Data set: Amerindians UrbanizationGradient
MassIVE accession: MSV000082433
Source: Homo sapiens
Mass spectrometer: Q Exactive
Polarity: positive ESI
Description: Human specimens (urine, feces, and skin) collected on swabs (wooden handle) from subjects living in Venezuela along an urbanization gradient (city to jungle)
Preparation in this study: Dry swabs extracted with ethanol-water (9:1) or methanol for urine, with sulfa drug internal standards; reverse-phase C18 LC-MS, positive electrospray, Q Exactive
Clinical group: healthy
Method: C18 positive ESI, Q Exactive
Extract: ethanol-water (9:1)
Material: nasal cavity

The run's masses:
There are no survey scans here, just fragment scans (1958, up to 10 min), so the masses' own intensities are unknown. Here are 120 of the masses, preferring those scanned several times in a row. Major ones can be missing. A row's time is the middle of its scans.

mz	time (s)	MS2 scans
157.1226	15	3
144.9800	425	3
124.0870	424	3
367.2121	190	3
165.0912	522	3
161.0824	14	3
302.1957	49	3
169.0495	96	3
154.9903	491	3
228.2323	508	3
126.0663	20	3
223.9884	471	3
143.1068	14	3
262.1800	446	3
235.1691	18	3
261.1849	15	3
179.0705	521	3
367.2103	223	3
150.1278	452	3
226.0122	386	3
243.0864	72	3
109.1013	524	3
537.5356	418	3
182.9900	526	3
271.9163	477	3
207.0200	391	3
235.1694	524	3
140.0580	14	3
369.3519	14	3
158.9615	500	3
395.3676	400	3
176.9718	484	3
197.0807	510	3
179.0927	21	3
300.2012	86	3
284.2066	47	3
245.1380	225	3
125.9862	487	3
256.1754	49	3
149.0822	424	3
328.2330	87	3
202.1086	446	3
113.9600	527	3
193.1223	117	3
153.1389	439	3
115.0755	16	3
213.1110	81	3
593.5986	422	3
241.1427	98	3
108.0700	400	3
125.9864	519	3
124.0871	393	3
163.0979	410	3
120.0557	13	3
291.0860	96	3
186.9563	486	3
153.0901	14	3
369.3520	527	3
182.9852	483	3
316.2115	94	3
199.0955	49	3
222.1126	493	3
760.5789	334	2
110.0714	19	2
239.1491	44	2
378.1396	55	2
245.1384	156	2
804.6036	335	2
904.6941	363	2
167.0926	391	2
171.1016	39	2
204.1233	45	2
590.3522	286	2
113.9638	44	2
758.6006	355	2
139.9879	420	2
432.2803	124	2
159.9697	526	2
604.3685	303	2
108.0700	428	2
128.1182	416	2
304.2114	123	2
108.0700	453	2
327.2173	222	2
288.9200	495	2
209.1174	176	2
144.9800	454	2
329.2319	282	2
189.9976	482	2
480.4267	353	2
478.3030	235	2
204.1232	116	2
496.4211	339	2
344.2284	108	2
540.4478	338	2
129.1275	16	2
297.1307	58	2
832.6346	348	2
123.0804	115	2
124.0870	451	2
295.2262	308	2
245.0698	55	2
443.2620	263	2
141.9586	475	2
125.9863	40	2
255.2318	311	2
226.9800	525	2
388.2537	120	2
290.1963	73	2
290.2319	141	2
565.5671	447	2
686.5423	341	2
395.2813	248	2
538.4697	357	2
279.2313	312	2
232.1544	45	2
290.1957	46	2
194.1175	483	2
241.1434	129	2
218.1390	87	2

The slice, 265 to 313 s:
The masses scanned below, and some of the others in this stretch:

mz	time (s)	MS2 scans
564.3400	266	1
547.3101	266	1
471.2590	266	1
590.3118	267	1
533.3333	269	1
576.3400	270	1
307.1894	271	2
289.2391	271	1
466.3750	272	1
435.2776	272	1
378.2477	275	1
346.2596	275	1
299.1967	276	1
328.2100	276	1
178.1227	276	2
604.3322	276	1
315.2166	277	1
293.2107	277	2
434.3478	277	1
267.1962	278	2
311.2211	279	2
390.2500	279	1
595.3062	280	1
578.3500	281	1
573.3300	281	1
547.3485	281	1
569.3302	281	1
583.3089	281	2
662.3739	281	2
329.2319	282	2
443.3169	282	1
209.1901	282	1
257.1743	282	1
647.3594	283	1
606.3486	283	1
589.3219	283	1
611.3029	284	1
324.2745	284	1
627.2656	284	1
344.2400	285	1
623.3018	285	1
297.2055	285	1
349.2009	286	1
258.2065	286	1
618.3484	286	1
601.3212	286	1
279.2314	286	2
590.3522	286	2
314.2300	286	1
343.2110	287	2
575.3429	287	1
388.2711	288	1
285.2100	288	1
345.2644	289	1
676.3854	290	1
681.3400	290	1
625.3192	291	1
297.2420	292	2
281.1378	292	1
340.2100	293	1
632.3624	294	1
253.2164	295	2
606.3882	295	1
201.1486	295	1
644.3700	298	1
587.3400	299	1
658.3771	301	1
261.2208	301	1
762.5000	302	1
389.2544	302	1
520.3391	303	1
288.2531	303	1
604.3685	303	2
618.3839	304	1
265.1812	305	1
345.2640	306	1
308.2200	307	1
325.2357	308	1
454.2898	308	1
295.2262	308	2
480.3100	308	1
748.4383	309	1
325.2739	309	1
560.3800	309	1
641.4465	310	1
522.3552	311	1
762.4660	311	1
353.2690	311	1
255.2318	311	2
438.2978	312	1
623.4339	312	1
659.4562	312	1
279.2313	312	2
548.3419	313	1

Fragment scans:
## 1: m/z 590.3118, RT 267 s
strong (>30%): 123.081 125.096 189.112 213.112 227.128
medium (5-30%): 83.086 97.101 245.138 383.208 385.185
Tentative formulas, best first: C35H44NO7+, score 0.54; C32H48NO7S+, score 0.09. Assuming C35H44NO7+: assigned product ions: 383.208 C20H31O7+, 245.138 C12H21O5+, 227.128 C12H19O4+, 213.112 C11H17O4+, 189.112 C9H17O4+, 97.101 C7H13+, 83.086 C6H11+. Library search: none.

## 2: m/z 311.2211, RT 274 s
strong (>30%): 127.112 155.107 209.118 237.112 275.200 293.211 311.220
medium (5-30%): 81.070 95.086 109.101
Ion formula C18H31O4+; adduct and structure open.
Fragment ions:
- m/z 81.070 C6H9+
- m/z 95.086 C7H11+
- m/z 109.101 C8H13+
- m/z 127.112 C8H15O+ loss of C10H16O3
- m/z 155.107 C9H15O2+ loss of C9H16O2
- m/z 209.118 C12H17O3+ loss of C6H14O
- m/z 275.200 C18H27O2+ loss of 2 H2O
- m/z 293.211 C18H29O3+ loss of H2O
- m/z 311.220 C18H31O4+ (precursor)

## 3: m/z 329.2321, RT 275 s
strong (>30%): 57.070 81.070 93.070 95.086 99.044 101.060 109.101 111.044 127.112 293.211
Ion C18H33O5+, likely [M+H]+ of C18H32O5; structure open.
Fragment ions:
- m/z 57.070 C4H9+
- m/z 81.070 C6H9+
- m/z 93.070 C7H9+
- m/z 95.086 C7H11+
- m/z 99.044 C5H7O2+
- m/z 101.060 C5H9O2+
- m/z 109.101 C8H13+
- m/z 111.044 C6H7O2+
- m/z 127.112 C8H15O+
- m/z 293.211 C18H29O3+ loss of 2 H2O

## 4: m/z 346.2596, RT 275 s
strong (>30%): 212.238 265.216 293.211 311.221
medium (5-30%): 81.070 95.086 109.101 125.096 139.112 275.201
Ion formula C18H36NO5+; adduct and structure open.
Fragment ions:
- m/z 81.070 C6H9+
- m/z 95.086 C7H11+
- m/z 109.101 C8H13+
- m/z 139.112 C9H15O+
- m/z 212.238 C14H30N+ loss of C4H6O5
- m/z 265.216 C17H29O2+
- m/z 275.201 C18H27O2+
- m/z 293.211 C18H29O3+ loss of 2 H2O + NH3
- m/z 311.221 C18H31O4+ loss of H2O + NH3

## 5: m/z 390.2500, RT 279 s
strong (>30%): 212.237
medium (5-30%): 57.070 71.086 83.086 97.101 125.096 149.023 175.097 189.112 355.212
Mass differences fit H2O + NH3 to 355.212. Tentative formulas, best first: C19H36NO7+, score 0.70. The first would be C19H32O7 as [M+NH4]+. Assuming C19H36NO7+: fragments: 355.212 C19H31O6+, 212.237 C14H30N+, 189.112 C9H17O4+, 175.097 C8H15O4+, 149.023 C8H5O3+, 97.101 C7H13+, 83.086 C6H11+, 71.086 C5H11+, 57.070 C4H9+. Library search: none.

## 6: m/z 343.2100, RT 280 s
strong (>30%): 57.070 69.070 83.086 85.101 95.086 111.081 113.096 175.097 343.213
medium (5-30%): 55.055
Tentative composition C18H31O6+. A better scan would help confirm this.
Fragment ions:
- m/z 55.055 C4H7+
- m/z 57.070 C4H9+
- m/z 69.070 C5H9+
- m/z 83.086 C6H11+
- m/z 85.101 C6H13+
- m/z 95.086 C7H11+
- m/z 111.081 C7H11O+
- m/z 113.096 C7H13O+
- m/z 175.097 C8H15O4+ loss of C10H16O2
- m/z 343.213 C18H31O6+ (precursor)

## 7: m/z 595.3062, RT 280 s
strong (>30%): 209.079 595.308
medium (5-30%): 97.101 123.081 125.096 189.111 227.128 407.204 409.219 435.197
Low-mass fragments fit 97.101 C7H13+. Tentative formulas, best first: C29H48NaO11+, score 0.09. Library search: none.

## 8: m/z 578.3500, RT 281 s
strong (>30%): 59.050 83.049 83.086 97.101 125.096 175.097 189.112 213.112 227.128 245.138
Tentative composition C28H52NO11+.
Fragment ions:
- m/z 59.050 C3H7O+
- m/z 83.049 C5H7O+
- m/z 83.086 C6H11+
- m/z 97.101 C7H13+
- m/z 175.097 C8H15O4+
- m/z 189.112 C9H17O4+
- m/z 213.112 C11H17O4+
- m/z 227.128 C12H19O4+
- m/z 245.138 C12H21O5+

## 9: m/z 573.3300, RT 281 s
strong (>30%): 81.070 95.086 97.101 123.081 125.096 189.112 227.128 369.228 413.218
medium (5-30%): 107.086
Low-mass fragments fit 107.086 C8H11+, 97.101 C7H13+, 95.086 C7H11+, 81.070 C6H9+. Tentative formulas, best first: C29H49O11+, score 0.36; C28H50N2O8P+, score 0.10. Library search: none.

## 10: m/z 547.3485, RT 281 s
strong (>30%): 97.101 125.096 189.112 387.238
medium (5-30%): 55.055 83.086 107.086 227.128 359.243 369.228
Ion C28H51O10+, likely [M+H]+ of C28H50O10; structure open.
Fragment ions:
- m/z 55.055 C4H7+
- m/z 83.086 C6H11+
- m/z 97.101 C7H13+
- m/z 107.086 C8H11+
- m/z 189.112 C9H17O4+
- m/z 227.128 C12H19O4+
- m/z 359.243 C19H35O6+ loss of C9H16O4
- m/z 369.228 C20H33O6+ loss of C8H18O4
- m/z 387.238 C20H35O7+ loss of C8H16O3

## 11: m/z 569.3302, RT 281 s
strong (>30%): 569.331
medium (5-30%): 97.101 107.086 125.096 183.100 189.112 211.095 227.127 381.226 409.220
Elutes with scan 10, and the two masses fit one molecule, C28H50O10, as [M+H]+ there and [M+Na]+ here. The ion is then C28H50NaO10+.
Fragment ions:
- m/z 97.101 C7H13+
- m/z 107.086 C8H11+
- m/z 183.100 C8H16NaO3+
- m/z 189.112 C9H17O4+
- m/z 211.095 C9H16NaO4+
- m/z 227.127 C12H19O4+
- m/z 409.220 C20H34NaO7+ loss of C8H16O3
- m/z 569.331 C28H50NaO10+ (precursor)

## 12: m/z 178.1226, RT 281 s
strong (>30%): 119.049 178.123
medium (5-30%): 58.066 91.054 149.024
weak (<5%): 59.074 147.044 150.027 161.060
Ion C11H16NO+, likely [M]+ of C11H16NO; structure open.
Fragment ions:
- m/z 58.066 C3H8N+ loss of C8H8O
- m/z 91.054 C7H7+ loss of C4H9NO
- m/z 119.049 C8H7O+ loss of C3H9N
- m/z 178.123 C11H16NO+ (precursor)

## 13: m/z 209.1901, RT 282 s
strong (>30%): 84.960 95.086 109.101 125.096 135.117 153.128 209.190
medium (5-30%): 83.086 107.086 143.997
Ion formula C14H25O+; adduct and structure open.
Fragment ions:
- m/z 83.086 C6H11+ loss of C8H14O
- m/z 95.086 C7H11+ loss of C7H14O
- m/z 107.086 C8H11+ loss of C6H14O
- m/z 109.101 C8H13+ loss of C6H12O
- m/z 135.117 C10H15+ loss of C4H10O
- m/z 153.128 C10H17O+ loss of C4H8
- m/z 209.190 C14H25O+ (precursor)

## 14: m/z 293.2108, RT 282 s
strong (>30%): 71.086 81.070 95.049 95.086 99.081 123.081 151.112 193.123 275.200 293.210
Ion formula C18H29O3+; adduct and structure open.
Fragment ions:
- m/z 71.086 C5H11+
- m/z 81.070 C6H9+
- m/z 95.049 C6H7O+ loss of C12H22O2
- m/z 95.086 C7H11+ loss of C11H18O3
- m/z 99.081 C6H11O+ loss of C12H18O2
- m/z 151.112 C10H15O+ loss of C8H14O2
- m/z 193.123 C12H17O2+ loss of C6H12O
- m/z 275.200 C18H27O2+ loss of H2O
- m/z 293.210 C18H29O3+ (precursor)

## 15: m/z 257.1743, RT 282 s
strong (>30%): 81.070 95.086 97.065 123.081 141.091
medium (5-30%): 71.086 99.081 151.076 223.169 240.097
Ion C14H25O4+, likely [M+H]+ of C14H24O4; structure open.
Fragment ions:
- m/z 71.086 C5H11+ loss of C9H14O4
- m/z 81.070 C6H9+ loss of C8H16O4
- m/z 95.086 C7H11+ loss of C7H14O4
- m/z 97.065 C6H9O+ loss of C8H16O3
- m/z 99.081 C6H11O+ loss of C8H14O3
- m/z 141.091 C8H13O2+ loss of C6H12O2

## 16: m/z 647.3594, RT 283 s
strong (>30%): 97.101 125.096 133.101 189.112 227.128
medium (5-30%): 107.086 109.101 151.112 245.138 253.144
Low-mass fragments fit 151.112 C10H15O+, 133.101 C10H13+, 109.101 C8H13+, 107.086 C8H11+, 97.101 C7H13+. No formula scored well. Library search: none.

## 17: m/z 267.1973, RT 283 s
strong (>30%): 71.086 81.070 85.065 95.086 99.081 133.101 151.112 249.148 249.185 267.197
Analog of FA 18:3;O; mass difference -28.0313, -C2H4. (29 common, 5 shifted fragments) So [M+H]+ of C16H26O3. Probably C2H4 fewer (chain two carbons shorter); the site is not known. The scaffold is a hypothesis.
Fragment ions:
- m/z 71.086 C5H11+ loss of C11H16O3
- m/z 81.070 C6H9+ loss of C10H18O3
- m/z 85.065 C5H9O+ loss of C11H18O2
- m/z 95.086 C7H11+ loss of C9H16O3
- m/z 99.081 C6H11O+ loss of C10H16O2
- m/z 133.101 C10H13+ loss of C6H14O3
- m/z 151.112 C10H15O+ loss of C6H12O2
- m/z 249.185 C16H25O2+ loss of H2O
- m/z 267.197 C16H27O3+ (precursor)

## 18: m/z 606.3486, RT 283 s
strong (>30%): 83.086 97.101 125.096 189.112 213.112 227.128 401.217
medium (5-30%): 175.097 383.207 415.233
Tentative composition C29H52NO12+.
Fragment ions:
- m/z 83.086 C6H11+
- m/z 97.101 C7H13+
- m/z 175.097 C8H15O4+
- m/z 189.112 C9H17O4+
- m/z 213.112 C11H17O4+
- m/z 227.128 C12H19O4+
- m/z 383.207 C20H31O7+
- m/z 401.217 C20H33O8+
- m/z 415.233 C21H35O8+ loss of C8H17NO4

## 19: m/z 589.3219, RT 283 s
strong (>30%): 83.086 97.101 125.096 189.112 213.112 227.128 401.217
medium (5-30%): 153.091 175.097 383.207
Tentative composition C29H49O12+.
Fragment ions:
- m/z 83.086 C6H11+
- m/z 97.101 C7H13+
- m/z 153.091 C9H13O2+
- m/z 175.097 C8H15O4+
- m/z 189.112 C9H17O4+
- m/z 213.112 C11H17O4+
- m/z 227.128 C12H19O4+
- m/z 383.207 C20H31O7+
- m/z 401.217 C20H33O8+ loss of C9H16O4

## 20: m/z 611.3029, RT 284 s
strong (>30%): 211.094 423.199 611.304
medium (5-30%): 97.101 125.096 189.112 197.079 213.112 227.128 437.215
Tentative composition C29H48NaO12+.
Fragment ions:
- m/z 97.101 C7H13+
- m/z 189.112 C9H17O4+
- m/z 197.079 C8H14NaO4+
- m/z 211.094 C9H16NaO4+
- m/z 213.112 C11H17O4+
- m/z 227.128 C12H19O4+
- m/z 423.199 C20H32NaO8+ loss of C9H16O4
- m/z 437.215 C21H34NaO8+ loss of C8H14O4
- m/z 611.304 C29H48NaO12+ (precursor)

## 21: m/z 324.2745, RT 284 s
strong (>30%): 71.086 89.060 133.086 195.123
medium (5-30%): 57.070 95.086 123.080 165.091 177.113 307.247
Tentatively CCCCCCCCOCCOCCOCCOCCO (C16H34O5, [M+NH4]+).
Fragment ions:
- m/z 57.070 C4H9+
- m/z 71.086 C5H11+
- m/z 89.060 C4H9O2+
- m/z 95.086 C7H11+
- m/z 133.086 C6H13O3+
- m/z 177.113 C8H17O4+
- m/z 195.123 C8H19O5+ loss of C8H19N
- m/z 307.247 C16H35O5+ loss of NH3
Possible structures for C16H34O5 [M+NH4]+ (probability):
- 64% CCCCCCCCOCCOCCOCCOCCO
- 36% other

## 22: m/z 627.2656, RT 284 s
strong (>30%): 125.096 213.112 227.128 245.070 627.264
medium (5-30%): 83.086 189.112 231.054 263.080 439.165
Low-mass fragments fit 83.086 C6H11+. No formula scored well. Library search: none.

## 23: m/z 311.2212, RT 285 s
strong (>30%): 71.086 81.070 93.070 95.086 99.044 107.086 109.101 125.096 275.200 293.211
Appears at about the same time as scan 3, and together they fit one molecule, C18H32O5, as [M+H]+ there and [M+H-H2O]+ here. So this ion is probably C18H31O4+.
Fragment ions:
- m/z 71.086 C5H11+
- m/z 81.070 C6H9+
- m/z 93.070 C7H9+
- m/z 95.086 C7H11+
- m/z 99.044 C5H7O2+
- m/z 107.086 C8H11+
- m/z 109.101 C8H13+
- m/z 275.200 C18H27O2+ loss of 2 H2O
- m/z 293.211 C18H29O3+ loss of H2O

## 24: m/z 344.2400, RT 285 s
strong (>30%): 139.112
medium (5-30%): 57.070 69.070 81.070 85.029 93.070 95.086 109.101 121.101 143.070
Low-mass fragments fit 143.070 C7H11O3+, 109.101 C8H13+, 95.086 C7H11+, 93.070 C7H9+, 85.029 C4H5O2+, 81.070 C6H9+, 69.070 C5H9+, 57.070 C4H9+. No formula scored well. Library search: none.

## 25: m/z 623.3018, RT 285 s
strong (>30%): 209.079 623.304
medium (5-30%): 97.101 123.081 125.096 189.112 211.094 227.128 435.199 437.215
Tentative composition C30H48NaO12+.
Fragment ions:
- m/z 97.101 C7H13+
- m/z 189.112 C9H17O4+
- m/z 209.079 C9H14NaO4+
- m/z 211.094 C9H16NaO4+
- m/z 227.128 C12H19O4+
- m/z 435.199 C21H32NaO8+ loss of C9H16O4
- m/z 437.215 C21H34NaO8+ loss of C9H14O4
- m/z 623.304 C30H48NaO12+ (precursor)

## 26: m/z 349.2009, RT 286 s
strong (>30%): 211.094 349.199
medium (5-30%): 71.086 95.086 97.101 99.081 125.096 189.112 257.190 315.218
Ion C20H29O5+, likely [M+H]+ of C20H28O5; structure open. A better scan would help confirm this.
Fragment ions:
- m/z 71.086 C5H11+
- m/z 95.086 C7H11+
- m/z 97.101 C7H13+
- m/z 99.081 C6H11O+
- m/z 189.112 C9H17O4+ loss of C11H12O
- m/z 257.190 C18H25O+ loss of C2H4O4
- m/z 349.199 C20H29O5+ (precursor)

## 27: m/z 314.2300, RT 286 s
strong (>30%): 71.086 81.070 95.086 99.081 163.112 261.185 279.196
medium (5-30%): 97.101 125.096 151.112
Low-mass fragments fit 97.101 C7H13+, 95.086 C7H11+, 81.070 C6H9+, 71.086 C5H11+. No formula scored well. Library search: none.

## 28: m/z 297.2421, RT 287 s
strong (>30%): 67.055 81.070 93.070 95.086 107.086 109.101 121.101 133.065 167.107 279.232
Ion formula C18H33O3+; adduct and structure open.
Fragment ions:
- m/z 67.055 C5H7+
- m/z 81.070 C6H9+
- m/z 93.070 C7H9+
- m/z 95.086 C7H11+
- m/z 107.086 C8H11+ loss of C10H22O3
- m/z 109.101 C8H13+ loss of C10H20O3
- m/z 133.065 C9H9O+
- m/z 167.107 C10H15O2+ loss of C8H18O
- m/z 279.232 C18H31O2+ loss of H2O

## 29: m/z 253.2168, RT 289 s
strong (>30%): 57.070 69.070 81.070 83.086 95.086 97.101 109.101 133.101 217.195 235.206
Ion formula C16H29O2+; adduct and structure open. Likely class: Fatty Acyls.
Fragment ions:
- m/z 57.070 C4H9+ loss of C12H20O2
- m/z 69.070 C5H9+ loss of C11H20O2
- m/z 81.070 C6H9+ loss of C10H20O2
- m/z 83.086 C6H11+ loss of C10H18O2
- m/z 95.086 C7H11+ loss of C9H18O2
- m/z 97.101 C7H13+ loss of C9H16O2
- m/z 109.101 C8H13+ loss of C8H16O2
- m/z 133.101 C10H13+
- m/z 217.195 C16H25+ loss of 2 H2O
- m/z 235.206 C16H27O+ loss of H2O

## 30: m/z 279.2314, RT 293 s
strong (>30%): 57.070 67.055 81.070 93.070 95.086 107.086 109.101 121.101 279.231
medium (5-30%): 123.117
Ion formula C18H31O2+; adduct and structure open. Likely class: Fatty Acyls.
Fragment ions:
- m/z 57.070 C4H9+
- m/z 67.055 C5H7+
- m/z 81.070 C6H9+ loss of C12H22O2
- m/z 93.070 C7H9+ loss of C11H22O2
- m/z 95.086 C7H11+ loss of C11H20O2
- m/z 107.086 C8H11+ loss of C10H20O2
- m/z 109.101 C8H13+ loss of C10H18O2
- m/z 123.117 C9H15+ loss of C9H16O2
- m/z 279.231 C18H31O2+ (precursor)

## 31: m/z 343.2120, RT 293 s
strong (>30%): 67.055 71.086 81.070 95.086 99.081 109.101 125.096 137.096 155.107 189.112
Ion formula C18H31O6+; adduct and structure open.
Fragment ions:
- m/z 67.055 C5H7+
- m/z 71.086 C5H11+
- m/z 81.070 C6H9+
- m/z 95.086 C7H11+
- m/z 99.081 C6H11O+
- m/z 109.101 C8H13+
- m/z 137.096 C9H13O+
- m/z 155.107 C9H15O2+ loss of C9H16O4
- m/z 189.112 C9H17O4+ loss of C9H14O2

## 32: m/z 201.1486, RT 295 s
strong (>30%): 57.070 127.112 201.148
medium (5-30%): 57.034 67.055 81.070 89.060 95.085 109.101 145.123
Ion formula C11H21O3+; adduct and structure open.
Fragment ions:
- m/z 57.034 C3H5O+ loss of C8H16O2
- m/z 57.070 C4H9+ loss of C7H12O3
- m/z 67.055 C5H7+ loss of C6H14O3
- m/z 81.070 C6H9+ loss of C5H12O3
- m/z 95.085 C7H11+ loss of C4H10O3
- m/z 109.101 C8H13+ loss of C3H8O3
- m/z 127.112 C8H15O+ loss of C3H6O2
- m/z 145.123 C8H17O2+ loss of C3H4O
- m/z 201.148 C11H21O3+ (precursor)

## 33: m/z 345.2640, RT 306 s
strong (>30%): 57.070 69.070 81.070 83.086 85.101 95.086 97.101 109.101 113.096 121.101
Ion C19H37O5+, likely [M+H]+ of C19H36O5; structure open.
Fragment ions:
- m/z 57.070 C4H9+
- m/z 69.070 C5H9+
- m/z 81.070 C6H9+
- m/z 83.086 C6H11+
- m/z 85.101 C6H13+
- m/z 95.086 C7H11+
- m/z 97.101 C7H13+
- m/z 109.101 C8H13+
- m/z 113.096 C7H13O+

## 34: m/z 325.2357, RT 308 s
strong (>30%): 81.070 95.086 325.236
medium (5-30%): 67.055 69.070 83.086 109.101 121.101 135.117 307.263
[M+H]+ of C19H32O4. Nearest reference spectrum Protolichesterinic acid, C=C1C(=O)OC(CCCCCCCCCCCCC)C1C(=O)O; the fit is partial, so an isomer is as likely. Chain, branch and double-bond positions are not determined. Belongs to Lactones.
Fragment ions:
- m/z 67.055 C5H7+
- m/z 69.070 C5H9+
- m/z 81.070 C6H9+
- m/z 83.086 C6H11+
- m/z 95.086 C7H11+
- m/z 109.101 C8H13+
- m/z 135.117 C10H15+ loss of C9H18O4
- m/z 325.236 C19H33O4+ (precursor)

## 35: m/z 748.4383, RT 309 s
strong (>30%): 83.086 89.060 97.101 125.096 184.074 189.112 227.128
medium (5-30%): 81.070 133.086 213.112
Low-mass fragments fit 133.086 C6H13O3+, 97.101 C7H13+, 89.060 C4H9O2+, 83.086 C6H11+, 81.070 C6H9+. Tentative formulas, best first: C37H67NO12P+, score 0.34. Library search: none.

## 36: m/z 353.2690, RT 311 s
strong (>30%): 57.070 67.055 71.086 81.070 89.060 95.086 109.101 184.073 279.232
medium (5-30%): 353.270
Tentative: MG 18:3 (C21H36O4, [M+H]+). Class: monoacylglycerol.
Fragment ions:
- m/z 57.070 C4H9+
- m/z 67.055 C5H7+
- m/z 81.070 C6H9+
- m/z 95.086 C7H11+
- m/z 109.101 C8H13+
- m/z 353.270 C21H37O4+ (precursor)

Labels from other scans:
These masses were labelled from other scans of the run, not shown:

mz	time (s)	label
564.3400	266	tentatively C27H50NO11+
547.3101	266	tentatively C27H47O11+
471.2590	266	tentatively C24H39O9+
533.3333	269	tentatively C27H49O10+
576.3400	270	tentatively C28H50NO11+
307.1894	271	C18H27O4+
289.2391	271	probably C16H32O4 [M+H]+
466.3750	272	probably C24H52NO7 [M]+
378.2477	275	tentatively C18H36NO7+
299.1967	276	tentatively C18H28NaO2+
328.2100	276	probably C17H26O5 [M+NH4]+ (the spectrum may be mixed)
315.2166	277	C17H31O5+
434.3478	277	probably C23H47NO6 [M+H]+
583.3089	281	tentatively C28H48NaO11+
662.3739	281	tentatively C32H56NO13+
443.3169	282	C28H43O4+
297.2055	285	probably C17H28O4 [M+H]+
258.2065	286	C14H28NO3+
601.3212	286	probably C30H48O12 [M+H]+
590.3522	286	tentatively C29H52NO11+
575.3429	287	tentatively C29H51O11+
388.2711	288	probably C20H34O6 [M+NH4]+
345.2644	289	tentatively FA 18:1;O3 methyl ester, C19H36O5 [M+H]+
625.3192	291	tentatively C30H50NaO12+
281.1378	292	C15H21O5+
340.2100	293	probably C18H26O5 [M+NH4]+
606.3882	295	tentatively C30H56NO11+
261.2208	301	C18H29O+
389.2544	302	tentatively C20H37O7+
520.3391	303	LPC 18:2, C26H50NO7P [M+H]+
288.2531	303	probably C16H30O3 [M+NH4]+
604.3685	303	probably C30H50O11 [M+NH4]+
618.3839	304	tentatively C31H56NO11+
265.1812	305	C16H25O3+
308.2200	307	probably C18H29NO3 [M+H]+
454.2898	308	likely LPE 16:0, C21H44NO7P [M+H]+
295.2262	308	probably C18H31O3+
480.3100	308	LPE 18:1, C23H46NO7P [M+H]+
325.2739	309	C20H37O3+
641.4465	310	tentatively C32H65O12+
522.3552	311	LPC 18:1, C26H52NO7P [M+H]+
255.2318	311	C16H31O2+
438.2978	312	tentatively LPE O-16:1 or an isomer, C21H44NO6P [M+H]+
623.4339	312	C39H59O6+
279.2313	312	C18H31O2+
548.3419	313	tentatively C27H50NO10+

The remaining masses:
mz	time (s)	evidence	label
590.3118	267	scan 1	unassigned
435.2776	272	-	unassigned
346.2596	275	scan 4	C18H36NO5+
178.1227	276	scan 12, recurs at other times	probably C11H16NO [M]+ (perhaps background, or a peak's tail)
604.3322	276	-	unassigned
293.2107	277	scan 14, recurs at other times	C18H29O3+ (perhaps background, or a peak's tail)
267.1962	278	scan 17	probably C16H26O3 [M+H]+
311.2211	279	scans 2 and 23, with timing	probably [M+H-H2O]+ of the molecule that gives 329.2319 (C18H32O5)
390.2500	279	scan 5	unassigned
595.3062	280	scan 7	unassigned
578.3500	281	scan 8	tentatively C28H52NO11+
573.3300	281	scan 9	unassigned
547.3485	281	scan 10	probably C28H50O10 [M+H]+
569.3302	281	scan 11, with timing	probably [M+Na]+ of the molecule that gives 547.3485 (C28H50O10)
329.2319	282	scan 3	probably C18H32O5 [M+H]+
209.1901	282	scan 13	C14H25O+
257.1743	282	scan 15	probably C14H24O4 [M+H]+
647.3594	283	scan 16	unassigned
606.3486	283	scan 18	tentatively C29H52NO12+
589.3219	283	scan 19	tentatively C29H49O12+
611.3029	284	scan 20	tentatively C29H48NaO12+
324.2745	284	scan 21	tentatively CCCCCCCCOCCOCCOCCOCCO, C16H34O5 [M+NH4]+, usually a lab contaminant
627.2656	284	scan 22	unassigned
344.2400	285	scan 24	unassigned
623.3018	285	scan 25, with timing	probably [M+Na]+ of the molecule that gives 601.3212 (C30H48O12)
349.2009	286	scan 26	probably C20H28O5 [M+H]+
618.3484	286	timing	probably [M+NH4]+ of the molecule that gives 601.3212 (C30H48O12)
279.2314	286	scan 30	C18H31O2+
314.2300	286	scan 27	unassigned
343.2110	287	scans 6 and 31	tentatively C18H31O6+
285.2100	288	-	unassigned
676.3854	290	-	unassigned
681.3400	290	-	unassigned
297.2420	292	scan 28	C18H33O3+
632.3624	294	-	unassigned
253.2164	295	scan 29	C16H29O2+
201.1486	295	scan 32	C11H21O3+
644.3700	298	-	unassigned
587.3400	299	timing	probably [M+H]+ of the molecule that gives 604.3685 (C30H50O11)
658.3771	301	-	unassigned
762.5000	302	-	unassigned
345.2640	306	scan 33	probably C19H36O5 [M+H]+
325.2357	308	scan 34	tentatively Protolichesterinic acid or an isomer, C19H32O4 [M+H]+
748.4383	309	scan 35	unassigned
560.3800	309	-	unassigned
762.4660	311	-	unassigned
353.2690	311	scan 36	tentatively MG 18:3 or an isomer, C21H36O4 [M+H]+
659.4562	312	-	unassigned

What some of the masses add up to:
- At 281 s, 2 masses probably come from one molecule, C28H50O10: 547.3485 [M+H]+ and 569.3302 [M+Na]+.
- At 282 s, 2 masses probably come from one molecule, C18H32O5: 329.2319 [M+H]+ and 311.2211 [M+H-H2O]+.
- At 286 s, 3 masses probably come from one molecule, C30H48O12: 601.3212 [M+H]+, 623.3018 [M+Na]+ and 618.3484 [M+NH4]+.
- At 303 s, 2 masses probably come from one molecule, C30H50O11: 604.3685 [M+NH4]+ and 587.3400 [M+H]+.